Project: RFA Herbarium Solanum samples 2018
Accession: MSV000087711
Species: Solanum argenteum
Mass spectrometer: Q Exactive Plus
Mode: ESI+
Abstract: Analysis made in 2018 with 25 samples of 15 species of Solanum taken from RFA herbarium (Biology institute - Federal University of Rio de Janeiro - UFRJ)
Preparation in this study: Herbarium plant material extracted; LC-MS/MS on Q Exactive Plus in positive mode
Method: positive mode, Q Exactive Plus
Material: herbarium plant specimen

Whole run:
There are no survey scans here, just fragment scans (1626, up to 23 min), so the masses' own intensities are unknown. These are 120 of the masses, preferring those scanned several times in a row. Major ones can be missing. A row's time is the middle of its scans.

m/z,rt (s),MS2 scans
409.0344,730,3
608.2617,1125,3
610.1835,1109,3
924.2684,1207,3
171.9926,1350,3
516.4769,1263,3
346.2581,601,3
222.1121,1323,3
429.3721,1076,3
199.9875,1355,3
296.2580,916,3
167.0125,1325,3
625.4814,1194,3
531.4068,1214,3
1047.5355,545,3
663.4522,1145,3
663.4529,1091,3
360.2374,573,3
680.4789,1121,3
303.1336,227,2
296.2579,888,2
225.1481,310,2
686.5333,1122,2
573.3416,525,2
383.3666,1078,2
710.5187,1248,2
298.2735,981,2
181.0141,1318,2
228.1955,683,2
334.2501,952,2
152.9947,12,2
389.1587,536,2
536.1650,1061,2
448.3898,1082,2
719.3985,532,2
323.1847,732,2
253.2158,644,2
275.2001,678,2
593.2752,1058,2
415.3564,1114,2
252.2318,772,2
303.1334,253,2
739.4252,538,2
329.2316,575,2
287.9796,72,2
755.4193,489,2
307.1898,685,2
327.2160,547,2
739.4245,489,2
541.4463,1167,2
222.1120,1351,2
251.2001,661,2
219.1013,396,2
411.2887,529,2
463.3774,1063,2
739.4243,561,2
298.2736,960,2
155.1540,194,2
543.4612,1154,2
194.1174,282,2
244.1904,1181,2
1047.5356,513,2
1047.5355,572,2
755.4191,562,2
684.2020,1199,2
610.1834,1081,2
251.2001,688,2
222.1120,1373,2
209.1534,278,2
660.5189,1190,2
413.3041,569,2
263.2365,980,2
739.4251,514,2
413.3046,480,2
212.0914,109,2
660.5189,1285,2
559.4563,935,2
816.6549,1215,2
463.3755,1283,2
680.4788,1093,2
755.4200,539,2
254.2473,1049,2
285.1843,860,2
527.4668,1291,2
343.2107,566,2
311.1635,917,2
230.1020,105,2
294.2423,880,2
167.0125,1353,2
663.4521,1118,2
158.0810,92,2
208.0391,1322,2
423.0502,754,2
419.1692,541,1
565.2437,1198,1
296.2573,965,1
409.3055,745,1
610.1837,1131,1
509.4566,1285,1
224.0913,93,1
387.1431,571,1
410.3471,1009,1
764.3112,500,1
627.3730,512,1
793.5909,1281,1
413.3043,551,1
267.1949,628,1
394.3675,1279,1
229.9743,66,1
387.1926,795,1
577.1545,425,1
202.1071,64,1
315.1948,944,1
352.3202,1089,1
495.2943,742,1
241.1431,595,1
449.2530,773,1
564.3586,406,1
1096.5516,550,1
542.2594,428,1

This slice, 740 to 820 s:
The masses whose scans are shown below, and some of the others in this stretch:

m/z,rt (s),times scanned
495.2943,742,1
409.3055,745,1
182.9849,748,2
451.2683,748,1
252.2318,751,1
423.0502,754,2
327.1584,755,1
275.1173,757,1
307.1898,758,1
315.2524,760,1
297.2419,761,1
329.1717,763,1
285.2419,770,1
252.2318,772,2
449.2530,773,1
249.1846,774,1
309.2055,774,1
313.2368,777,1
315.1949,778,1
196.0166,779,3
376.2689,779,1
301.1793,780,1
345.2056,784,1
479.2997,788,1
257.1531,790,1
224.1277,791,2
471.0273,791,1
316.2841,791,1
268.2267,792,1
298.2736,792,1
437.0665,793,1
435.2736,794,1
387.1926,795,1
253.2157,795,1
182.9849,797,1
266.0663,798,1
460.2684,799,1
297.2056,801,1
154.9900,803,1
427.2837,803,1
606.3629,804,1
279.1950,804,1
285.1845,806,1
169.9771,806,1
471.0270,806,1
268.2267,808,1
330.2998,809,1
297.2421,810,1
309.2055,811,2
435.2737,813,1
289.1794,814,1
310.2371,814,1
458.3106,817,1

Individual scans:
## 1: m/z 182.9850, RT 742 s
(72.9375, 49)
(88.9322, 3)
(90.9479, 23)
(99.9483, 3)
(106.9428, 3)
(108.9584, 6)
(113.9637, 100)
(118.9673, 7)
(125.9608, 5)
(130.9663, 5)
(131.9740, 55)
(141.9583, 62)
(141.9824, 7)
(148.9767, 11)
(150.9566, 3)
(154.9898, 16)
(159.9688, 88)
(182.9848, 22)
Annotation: Likely inorganic or metal-containing ion. Estimated probability 0.80.

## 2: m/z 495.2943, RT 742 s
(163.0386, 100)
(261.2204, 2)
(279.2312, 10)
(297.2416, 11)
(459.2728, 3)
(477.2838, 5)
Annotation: Ion formula C27H43O8+; adduct and structure open. Estimated probability 0.99.
Assigned peaks:
477.2838 = C27H41O7+ (H2O lost)
297.2416 = C18H33O3+
279.2312 = C18H31O2+
163.0386 = C9H7O3+

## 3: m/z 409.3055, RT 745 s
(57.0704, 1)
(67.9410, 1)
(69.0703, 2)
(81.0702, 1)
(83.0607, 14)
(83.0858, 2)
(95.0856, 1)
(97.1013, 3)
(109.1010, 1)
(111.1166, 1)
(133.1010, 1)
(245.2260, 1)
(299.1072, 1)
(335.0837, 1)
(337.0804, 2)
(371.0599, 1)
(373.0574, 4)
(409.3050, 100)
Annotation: Ranked ion formulas (unconfirmed): C23H41N2O4+ 0.86. If right, neutral C23H40N2O4, [M+H]+. Assuming C23H41N2O4+: fragments: 245.2260 C18H29+, 133.1010 C10H13+, 111.1166 C8H15+, 109.1010 C8H13+, 97.1013 C7H13+, 95.0856 C7H11+, 83.0858 C6H11+, 83.0607 C4H7N2+, 81.0702 C6H9+, 69.0703 C5H9+, 57.0704 C4H9+.

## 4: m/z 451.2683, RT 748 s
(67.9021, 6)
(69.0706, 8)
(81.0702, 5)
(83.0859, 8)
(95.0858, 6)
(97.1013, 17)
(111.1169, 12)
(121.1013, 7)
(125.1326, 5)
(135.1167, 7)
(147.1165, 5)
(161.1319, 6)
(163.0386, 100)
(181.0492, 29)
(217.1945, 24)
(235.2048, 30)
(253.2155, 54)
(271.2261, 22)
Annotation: Ion formula C25H39O7+; adduct and structure open. Estimated probability 1.00.
Assigned peaks:
271.2261 = C16H31O3+
253.2155 = C16H29O2+
235.2048 = C16H27O+
217.1945 = C16H25+
181.0492 = C9H9O4+
163.0386 = C9H7O3+
161.1319 = C12H17+
147.1165 = C11H15+
135.1167 = C10H15+
125.1326 = C9H17+
121.1013 = C9H13+
111.1169 = C8H15+
97.1013 = C7H13+
95.0858 = C7H11+
83.0859 = C6H11+
81.0702 = C6H9+
69.0706 = C5H9+

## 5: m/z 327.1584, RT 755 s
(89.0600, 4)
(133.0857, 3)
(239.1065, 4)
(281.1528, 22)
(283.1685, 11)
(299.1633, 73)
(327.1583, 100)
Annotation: Ion formula C20H23O4+; adduct and structure open. Estimated probability 1.00.
Assigned peaks:
327.1583 = C20H23O4+ precursor
299.1633 = C19H23O3+ (CO lost)
283.1685 = C19H23O2+ (CO2 lost)
281.1528 = C19H21O2+ (CH2O2 lost)
239.1065 = C16H15O2+ (C4H8O2 lost)

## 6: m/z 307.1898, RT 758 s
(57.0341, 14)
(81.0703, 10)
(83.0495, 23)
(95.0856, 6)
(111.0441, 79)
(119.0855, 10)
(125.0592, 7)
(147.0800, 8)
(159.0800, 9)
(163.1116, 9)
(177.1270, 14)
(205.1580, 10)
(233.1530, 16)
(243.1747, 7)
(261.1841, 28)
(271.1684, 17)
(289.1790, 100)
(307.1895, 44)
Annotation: Ion formula C18H27O4+; adduct and structure open. Estimated probability 0.99.
Assigned peaks:
307.1895 = C18H27O4+ precursor
289.1790 = C18H25O3+ (H2O lost)
271.1684 = C18H23O2+ (2 H2O lost)
261.1841 = C17H25O2+ (CH2O2 lost)
243.1747 = C17H23O+ (CH2O2 + H2O lost)
233.1530 = C15H21O2+ (C3H6O2 lost)
205.1580 = C14H21O+
177.1270 = C12H17O+
163.1116 = C11H15O+
159.0800 = C11H11O+
147.0800 = C10H11O+
125.0592 = C7H9O2+
119.0855 = C9H11+
111.0441 = C6H7O2+
95.0856 = C7H11+
83.0495 = C5H7O+
81.0703 = C6H9+
57.0341 = C3H5O+

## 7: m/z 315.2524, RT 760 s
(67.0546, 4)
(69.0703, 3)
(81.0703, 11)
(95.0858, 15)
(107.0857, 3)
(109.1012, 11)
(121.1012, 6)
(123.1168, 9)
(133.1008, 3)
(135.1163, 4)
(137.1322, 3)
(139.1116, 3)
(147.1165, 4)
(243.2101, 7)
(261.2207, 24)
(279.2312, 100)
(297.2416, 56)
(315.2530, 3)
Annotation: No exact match. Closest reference: FA 18:2;O3 ([M+H-H2O]+ 311.2217), shifted by +4.0313 (+H4). (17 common, 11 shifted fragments) That gives C18H35O4+. The link is tentative.
Assigned peaks:
315.2530 = C18H35O4+ precursor
297.2416 = C18H33O3+ (H2O lost)
279.2312 = C18H31O2+ (2 H2O lost)
261.2207 = C18H29O+ (3 H2O lost)
243.2101 = C18H27+
147.1165 = C11H15+
139.1116 = C9H15O+
137.1322 = C10H17+
135.1163 = C10H15+
133.1008 = C10H13+
123.1168 = C9H15+
121.1012 = C9H13+
109.1012 = C8H13+
107.0857 = C8H11+
95.0858 = C7H11+
81.0703 = C6H9+
69.0703 = C5H9+
67.0546 = C5H7+

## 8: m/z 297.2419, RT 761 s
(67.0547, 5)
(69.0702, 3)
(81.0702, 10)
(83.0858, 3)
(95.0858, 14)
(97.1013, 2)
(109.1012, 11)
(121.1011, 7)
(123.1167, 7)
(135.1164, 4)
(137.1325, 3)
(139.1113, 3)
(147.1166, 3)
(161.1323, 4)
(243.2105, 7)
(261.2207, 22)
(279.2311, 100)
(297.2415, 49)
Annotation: Ion formula C18H33O3+; adduct and structure open. Estimated probability 1.00.
Assigned peaks:
297.2415 = C18H33O3+ precursor
279.2311 = C18H31O2+ (H2O lost)
261.2207 = C18H29O+ (2 H2O lost)
243.2105 = C18H27+ (3 H2O lost)
135.1164 = C10H15+
123.1167 = C9H15+
121.1011 = C9H13+
109.1012 = C8H13+
95.0858 = C7H11+
81.0702 = C6H9+
67.0547 = C5H7+

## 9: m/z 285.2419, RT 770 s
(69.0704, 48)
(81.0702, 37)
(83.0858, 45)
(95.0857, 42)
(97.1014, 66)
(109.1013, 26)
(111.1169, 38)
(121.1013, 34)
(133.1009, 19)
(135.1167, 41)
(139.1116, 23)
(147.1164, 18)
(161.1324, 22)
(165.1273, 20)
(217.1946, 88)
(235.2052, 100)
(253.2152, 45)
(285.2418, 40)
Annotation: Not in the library, but it fragments like Methyl 12-hydroxyoctadecanoate (CCCCCCC(O)CCCCCCCCCCC(=O)OC) offset by -30.0470 = -C2H6. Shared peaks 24, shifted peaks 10. Formula C17H32O3, [M+H]+. The formula is firmer than the structure.
Assigned peaks:
285.2418 = C17H33O3+ precursor
235.2052 = C16H27O+
217.1946 = C16H25+
147.1164 = C11H15+
139.1116 = C9H15O+
135.1167 = C10H15+
133.1009 = C10H13+
121.1013 = C9H13+
111.1169 = C8H15+
109.1013 = C8H13+
97.1014 = C7H13+
95.0857 = C7H11+
83.0858 = C6H11+
81.0702 = C6H9+
69.0704 = C5H9+

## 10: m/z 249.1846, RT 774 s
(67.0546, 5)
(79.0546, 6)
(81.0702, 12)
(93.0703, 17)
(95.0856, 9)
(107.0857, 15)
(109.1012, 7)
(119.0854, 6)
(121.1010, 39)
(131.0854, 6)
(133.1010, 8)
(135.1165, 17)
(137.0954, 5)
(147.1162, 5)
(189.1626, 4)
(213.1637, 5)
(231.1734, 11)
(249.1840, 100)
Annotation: Ion formula C16H25O2+; adduct and structure open. Estimated probability 1.00.
Assigned peaks:
249.1840 = C16H25O2+ precursor
231.1734 = C16H23O+ (H2O lost)
213.1637 = C16H21+ (2 H2O lost)
189.1626 = C14H21+ (C2H4O2 lost)
147.1162 = C11H15+
137.0954 = C9H13O+
135.1165 = C10H15+
133.1010 = C10H13+
131.0854 = C10H11+
121.1010 = C9H13+
119.0854 = C9H11+
109.1012 = C8H13+
107.0857 = C8H11+
95.0856 = C7H11+
93.0703 = C7H9+
81.0702 = C6H9+
79.0546 = C6H7+
67.0546 = C5H7+

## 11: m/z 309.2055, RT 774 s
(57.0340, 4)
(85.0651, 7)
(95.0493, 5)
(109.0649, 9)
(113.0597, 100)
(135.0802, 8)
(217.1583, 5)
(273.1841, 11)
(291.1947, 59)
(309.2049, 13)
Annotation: Ion formula C18H29O4+; adduct and structure open. Estimated probability 0.97.
Assigned peaks:
309.2049 = C18H29O4+ precursor
291.1947 = C18H27O3+ (H2O lost)
273.1841 = C18H25O2+ (2 H2O lost)
217.1583 = C15H21O+ (C3H8O3 lost)
135.0802 = C9H11O+
113.0597 = C6H9O2+
109.0649 = C7H9O+
95.0493 = C6H7O+
85.0651 = C5H9O+

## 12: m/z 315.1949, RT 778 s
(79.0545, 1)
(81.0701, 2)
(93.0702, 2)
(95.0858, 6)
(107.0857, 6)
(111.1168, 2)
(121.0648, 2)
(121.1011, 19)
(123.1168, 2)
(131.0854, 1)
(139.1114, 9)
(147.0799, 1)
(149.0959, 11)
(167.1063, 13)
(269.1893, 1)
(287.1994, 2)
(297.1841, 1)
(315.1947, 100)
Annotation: Ion formula C20H27O3+; adduct and structure open. Estimated probability 0.93.
Assigned peaks:
315.1947 = C20H27O3+ precursor
287.1994 = C19H27O2+ (CO lost)
167.1063 = C10H15O2+
149.0959 = C10H13O+
139.1114 = C9H15O+
131.0854 = C10H11+
123.1168 = C9H15+
121.1011 = C9H13+
121.0648 = C8H9O+
111.1168 = C8H15+
107.0857 = C8H11+
95.0858 = C7H11+
93.0702 = C7H9+
81.0701 = C6H9+
79.0545 = C6H7+

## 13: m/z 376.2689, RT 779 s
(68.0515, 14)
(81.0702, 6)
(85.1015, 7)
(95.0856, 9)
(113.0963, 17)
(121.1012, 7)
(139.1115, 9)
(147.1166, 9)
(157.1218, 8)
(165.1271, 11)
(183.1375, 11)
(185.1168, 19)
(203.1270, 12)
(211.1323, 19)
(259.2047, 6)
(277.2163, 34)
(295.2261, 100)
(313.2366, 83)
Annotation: Ion formula C19H38NO6+; adduct and structure open. Estimated probability 0.98. Likely class: Fatty Acyls.
Assigned peaks:
313.2366 = C18H33O4+ (CH5NO2 lost)
295.2261 = C18H31O3+
277.2163 = C18H29O2+
259.2047 = C18H27O+
203.1270 = C10H19O4+
185.1168 = C10H17O3+
183.1375 = C11H19O2+
165.1271 = C11H17O+
157.1218 = C9H17O2+
147.1166 = C11H15+
139.1115 = C9H15O+
121.1012 = C9H13+
113.0963 = C7H13O+
95.0856 = C7H11+
85.1015 = C6H13+
81.0702 = C6H9+

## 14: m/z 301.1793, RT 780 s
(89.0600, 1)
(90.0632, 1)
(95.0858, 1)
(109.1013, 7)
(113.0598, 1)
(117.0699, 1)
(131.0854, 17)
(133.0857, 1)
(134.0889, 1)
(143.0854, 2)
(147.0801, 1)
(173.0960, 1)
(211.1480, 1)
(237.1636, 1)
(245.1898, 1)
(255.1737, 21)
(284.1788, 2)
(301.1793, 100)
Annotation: Ion formula C19H25O3+; adduct and structure open. Estimated probability 1.00. Likely class: Prenol lipids.
Assigned peaks:
301.1793 = C19H25O3+ precursor
255.1737 = C18H23O+ (CH2O2 lost)
245.1898 = C17H25O+ (C2O2 lost)
237.1636 = C18H21+ (CH2O2 + H2O lost)
173.0960 = C12H13O+
147.0801 = C10H11O+
143.0854 = C11H11+
131.0854 = C10H11+
117.0699 = C9H9+
109.1013 = C8H13+
95.0858 = C7H11+

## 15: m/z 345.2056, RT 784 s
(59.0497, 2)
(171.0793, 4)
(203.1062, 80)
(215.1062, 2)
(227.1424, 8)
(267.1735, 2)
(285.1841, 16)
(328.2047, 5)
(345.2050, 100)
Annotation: Ion C21H29O4+, likely [M+H]+ of C21H28O4; structure open. Estimated probability 0.99. Likely class: Prenol lipids.
Structure candidates for C21H28O4 [M+H]+, most likely first:
0.38 Methyl 15-hydroxy-7-oxodehydroabietate, COC(=O)C1(C)CCCC2(C)c3ccc(C(C)(C)O)cc3C(=O)CC12
0.27 COC(=O)C1(C)CCCC2(C)c3cc(OC)c(C(C)=O)cc3CCC12
0.05 COC(=O)C1(C)CCCC2(C)c3cc(O)c(C(C)C)cc3C(=O)CC12
0.30 something else
Assigned peaks:
345.2050 = C21H29O4+ precursor
285.1841 = C19H25O2+ (C2H4O2 lost)
227.1424 = C16H19O+
203.1062 = C13H15O2+
171.0793 = C12H11O+

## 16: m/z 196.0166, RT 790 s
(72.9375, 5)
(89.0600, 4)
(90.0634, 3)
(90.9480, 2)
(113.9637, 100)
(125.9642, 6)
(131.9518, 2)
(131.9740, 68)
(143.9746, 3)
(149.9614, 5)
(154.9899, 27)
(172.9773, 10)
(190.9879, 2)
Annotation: Likely inorganic or metal-containing ion. Estimated probability 0.80.

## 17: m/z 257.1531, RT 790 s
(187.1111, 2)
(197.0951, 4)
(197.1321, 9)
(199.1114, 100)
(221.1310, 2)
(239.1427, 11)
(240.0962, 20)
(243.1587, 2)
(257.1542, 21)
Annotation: Ion formula C17H21O2+; adduct and structure open. Estimated probability 0.99.
Assigned peaks:
257.1542 = C17H21O2+ precursor
239.1427 = C17H19O+ (H2O lost)
199.1114 = C14H15O+ (C3H6O lost)
197.1321 = C15H17+ (C2H4O2 lost)
197.0951 = C14H13O+ (C3H8O lost)

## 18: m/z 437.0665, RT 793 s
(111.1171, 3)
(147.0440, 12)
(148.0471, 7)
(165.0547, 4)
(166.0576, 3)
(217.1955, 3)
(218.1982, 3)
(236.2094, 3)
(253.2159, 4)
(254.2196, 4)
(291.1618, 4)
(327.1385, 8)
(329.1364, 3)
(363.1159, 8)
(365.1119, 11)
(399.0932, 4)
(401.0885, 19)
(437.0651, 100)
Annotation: Fragments with one fitting formula: 111.1171 C8H15+.

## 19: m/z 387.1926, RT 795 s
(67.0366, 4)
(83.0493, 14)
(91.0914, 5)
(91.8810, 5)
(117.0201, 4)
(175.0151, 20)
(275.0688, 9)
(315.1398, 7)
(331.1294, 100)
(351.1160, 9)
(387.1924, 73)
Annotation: Ranked ion formulas (unconfirmed): C19H32O6P+ 0.28. Losses from the precursor: C4H8 to 331.1294. Fragments with one fitting formula: 83.0493 C5H7O+.

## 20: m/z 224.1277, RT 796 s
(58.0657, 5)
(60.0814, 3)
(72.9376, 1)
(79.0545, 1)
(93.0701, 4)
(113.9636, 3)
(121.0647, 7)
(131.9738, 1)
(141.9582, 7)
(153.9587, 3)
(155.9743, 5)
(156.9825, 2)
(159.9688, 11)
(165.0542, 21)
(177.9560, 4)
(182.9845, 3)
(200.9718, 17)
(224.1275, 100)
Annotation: Ion formula probably C12H18NO3+.

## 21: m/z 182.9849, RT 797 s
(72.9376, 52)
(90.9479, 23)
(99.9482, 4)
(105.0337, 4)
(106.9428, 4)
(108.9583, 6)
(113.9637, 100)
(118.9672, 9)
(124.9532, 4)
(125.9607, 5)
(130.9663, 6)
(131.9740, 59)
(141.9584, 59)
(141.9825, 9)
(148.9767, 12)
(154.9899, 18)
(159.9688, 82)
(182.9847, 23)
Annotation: Likely inorganic or metal-containing ion. Estimated probability 0.80.

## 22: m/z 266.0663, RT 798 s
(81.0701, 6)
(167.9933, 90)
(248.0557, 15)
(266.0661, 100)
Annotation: Tentatively 2-(1,3-benzothiazol-2-ylsulfanyl)cyclohexan-1-ol, OC1CCCCC1Sc1nc2ccccc2s1 (C13H15NOS2, [M+H]+). Estimated probability 0.69. Likely class: Benzothiazoles.
Structure candidates for C13H15NOS2 [M+H]+, most likely first:
0.69 2-(1,3-benzothiazol-2-ylsulfanyl)cyclohexan-1-ol, OC1CCCCC1Sc1nc2ccccc2s1
0.31 something else
Assigned peaks:
266.0661 = C13H16NOS2+ precursor
248.0557 = C13H14NS2+ (H2O lost)
167.9933 = C7H6NS2+ (C6H10O lost)
81.0701 = C6H9+

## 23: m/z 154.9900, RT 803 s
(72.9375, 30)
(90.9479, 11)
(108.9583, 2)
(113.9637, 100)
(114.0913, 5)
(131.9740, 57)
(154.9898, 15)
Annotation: Likely inorganic or metal-containing ion. Estimated probability 0.80.

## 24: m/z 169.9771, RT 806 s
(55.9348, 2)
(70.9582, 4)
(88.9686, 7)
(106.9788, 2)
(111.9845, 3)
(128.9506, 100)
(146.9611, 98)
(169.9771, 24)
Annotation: Likely inorganic or metal-containing ion. Estimated probability 0.80.

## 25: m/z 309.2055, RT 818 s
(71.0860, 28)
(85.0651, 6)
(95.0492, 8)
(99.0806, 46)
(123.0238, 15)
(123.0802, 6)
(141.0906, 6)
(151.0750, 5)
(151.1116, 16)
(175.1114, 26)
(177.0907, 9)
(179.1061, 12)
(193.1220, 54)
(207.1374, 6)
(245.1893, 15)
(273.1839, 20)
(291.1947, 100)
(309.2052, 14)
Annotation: Tentatively the lipid FA 18:4;O2 (C18H28O4, [M+H]+). Estimated probability 0.67.
Assigned peaks:
309.2052 = C18H29O4+ precursor
291.1947 = C18H27O3+ (H2O lost)
273.1839 = C18H25O2+ (2 H2O lost)
245.1893 = C17H25O+ (CH2O2 + H2O lost)
207.1374 = C13H19O2+
193.1220 = C12H17O2+
179.1061 = C11H15O2+
177.0907 = C11H13O2+
175.1114 = C12H15O+
151.1116 = C10H15O+
151.0750 = C9H11O2+
141.0906 = C8H13O2+
123.0802 = C8H11O+
99.0806 = C6H11O+
95.0492 = C6H7O+
85.0651 = C5H9O+
71.0860 = C5H11+

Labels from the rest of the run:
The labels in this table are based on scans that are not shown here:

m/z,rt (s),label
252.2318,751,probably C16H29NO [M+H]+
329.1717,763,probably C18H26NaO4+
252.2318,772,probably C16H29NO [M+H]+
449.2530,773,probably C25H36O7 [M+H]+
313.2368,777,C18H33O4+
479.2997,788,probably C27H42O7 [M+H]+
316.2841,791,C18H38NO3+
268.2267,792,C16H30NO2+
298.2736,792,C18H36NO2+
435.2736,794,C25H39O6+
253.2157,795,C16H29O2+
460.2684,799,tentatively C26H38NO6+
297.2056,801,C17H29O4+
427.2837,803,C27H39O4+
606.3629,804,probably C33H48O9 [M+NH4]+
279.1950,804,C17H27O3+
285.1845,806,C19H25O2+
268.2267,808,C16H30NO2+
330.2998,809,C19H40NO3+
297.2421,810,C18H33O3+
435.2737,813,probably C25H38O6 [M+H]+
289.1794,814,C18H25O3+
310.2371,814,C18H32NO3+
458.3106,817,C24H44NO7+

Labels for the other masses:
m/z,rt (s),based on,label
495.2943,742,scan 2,C27H43O8+
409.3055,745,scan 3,unlabelled
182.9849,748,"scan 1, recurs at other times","probably an inorganic or metal-containing ion (perhaps background, or a peak's tail)"
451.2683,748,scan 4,C25H39O7+
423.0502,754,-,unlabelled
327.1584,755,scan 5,C20H23O4+
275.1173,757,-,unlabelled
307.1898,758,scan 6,C18H27O4+
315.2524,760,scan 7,C18H35O4+
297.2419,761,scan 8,C18H33O3+
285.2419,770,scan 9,probably C17H32O3 [M+H]+
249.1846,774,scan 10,C16H25O2+
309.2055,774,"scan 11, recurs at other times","C18H29O4+ (perhaps background, or a peak's tail)"
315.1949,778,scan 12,C20H27O3+
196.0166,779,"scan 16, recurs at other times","probably an inorganic or metal-containing ion (perhaps background, or a peak's tail)"
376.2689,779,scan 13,C19H38NO6+
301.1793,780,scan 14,C19H25O3+
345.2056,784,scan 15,probably C21H28O4 [M+H]+
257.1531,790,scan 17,C17H21O2+
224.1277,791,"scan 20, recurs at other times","tentatively C12H18NO3+ (perhaps background, or a peak's tail)"
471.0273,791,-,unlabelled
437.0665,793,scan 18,unlabelled
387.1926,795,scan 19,unlabelled
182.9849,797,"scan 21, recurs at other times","probably an inorganic or metal-containing ion (perhaps background, or a peak's tail)"
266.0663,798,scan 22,"tentatively 2-(1,3-benzothiazol-2-ylsulfanyl)cyclohexan-1-ol, C13H15NOS2 [M+H]+, usually a lab contaminant"
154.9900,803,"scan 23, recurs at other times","probably an inorganic or metal-containing ion (perhaps background, or a peak's tail)"
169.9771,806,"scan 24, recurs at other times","probably an inorganic or metal-containing ion (perhaps background, or a peak's tail)"
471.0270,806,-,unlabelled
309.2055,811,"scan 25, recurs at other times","tentatively FA 18:4;O2, C18H28O4 [M+H]+ (perhaps background, or a peak's tail)"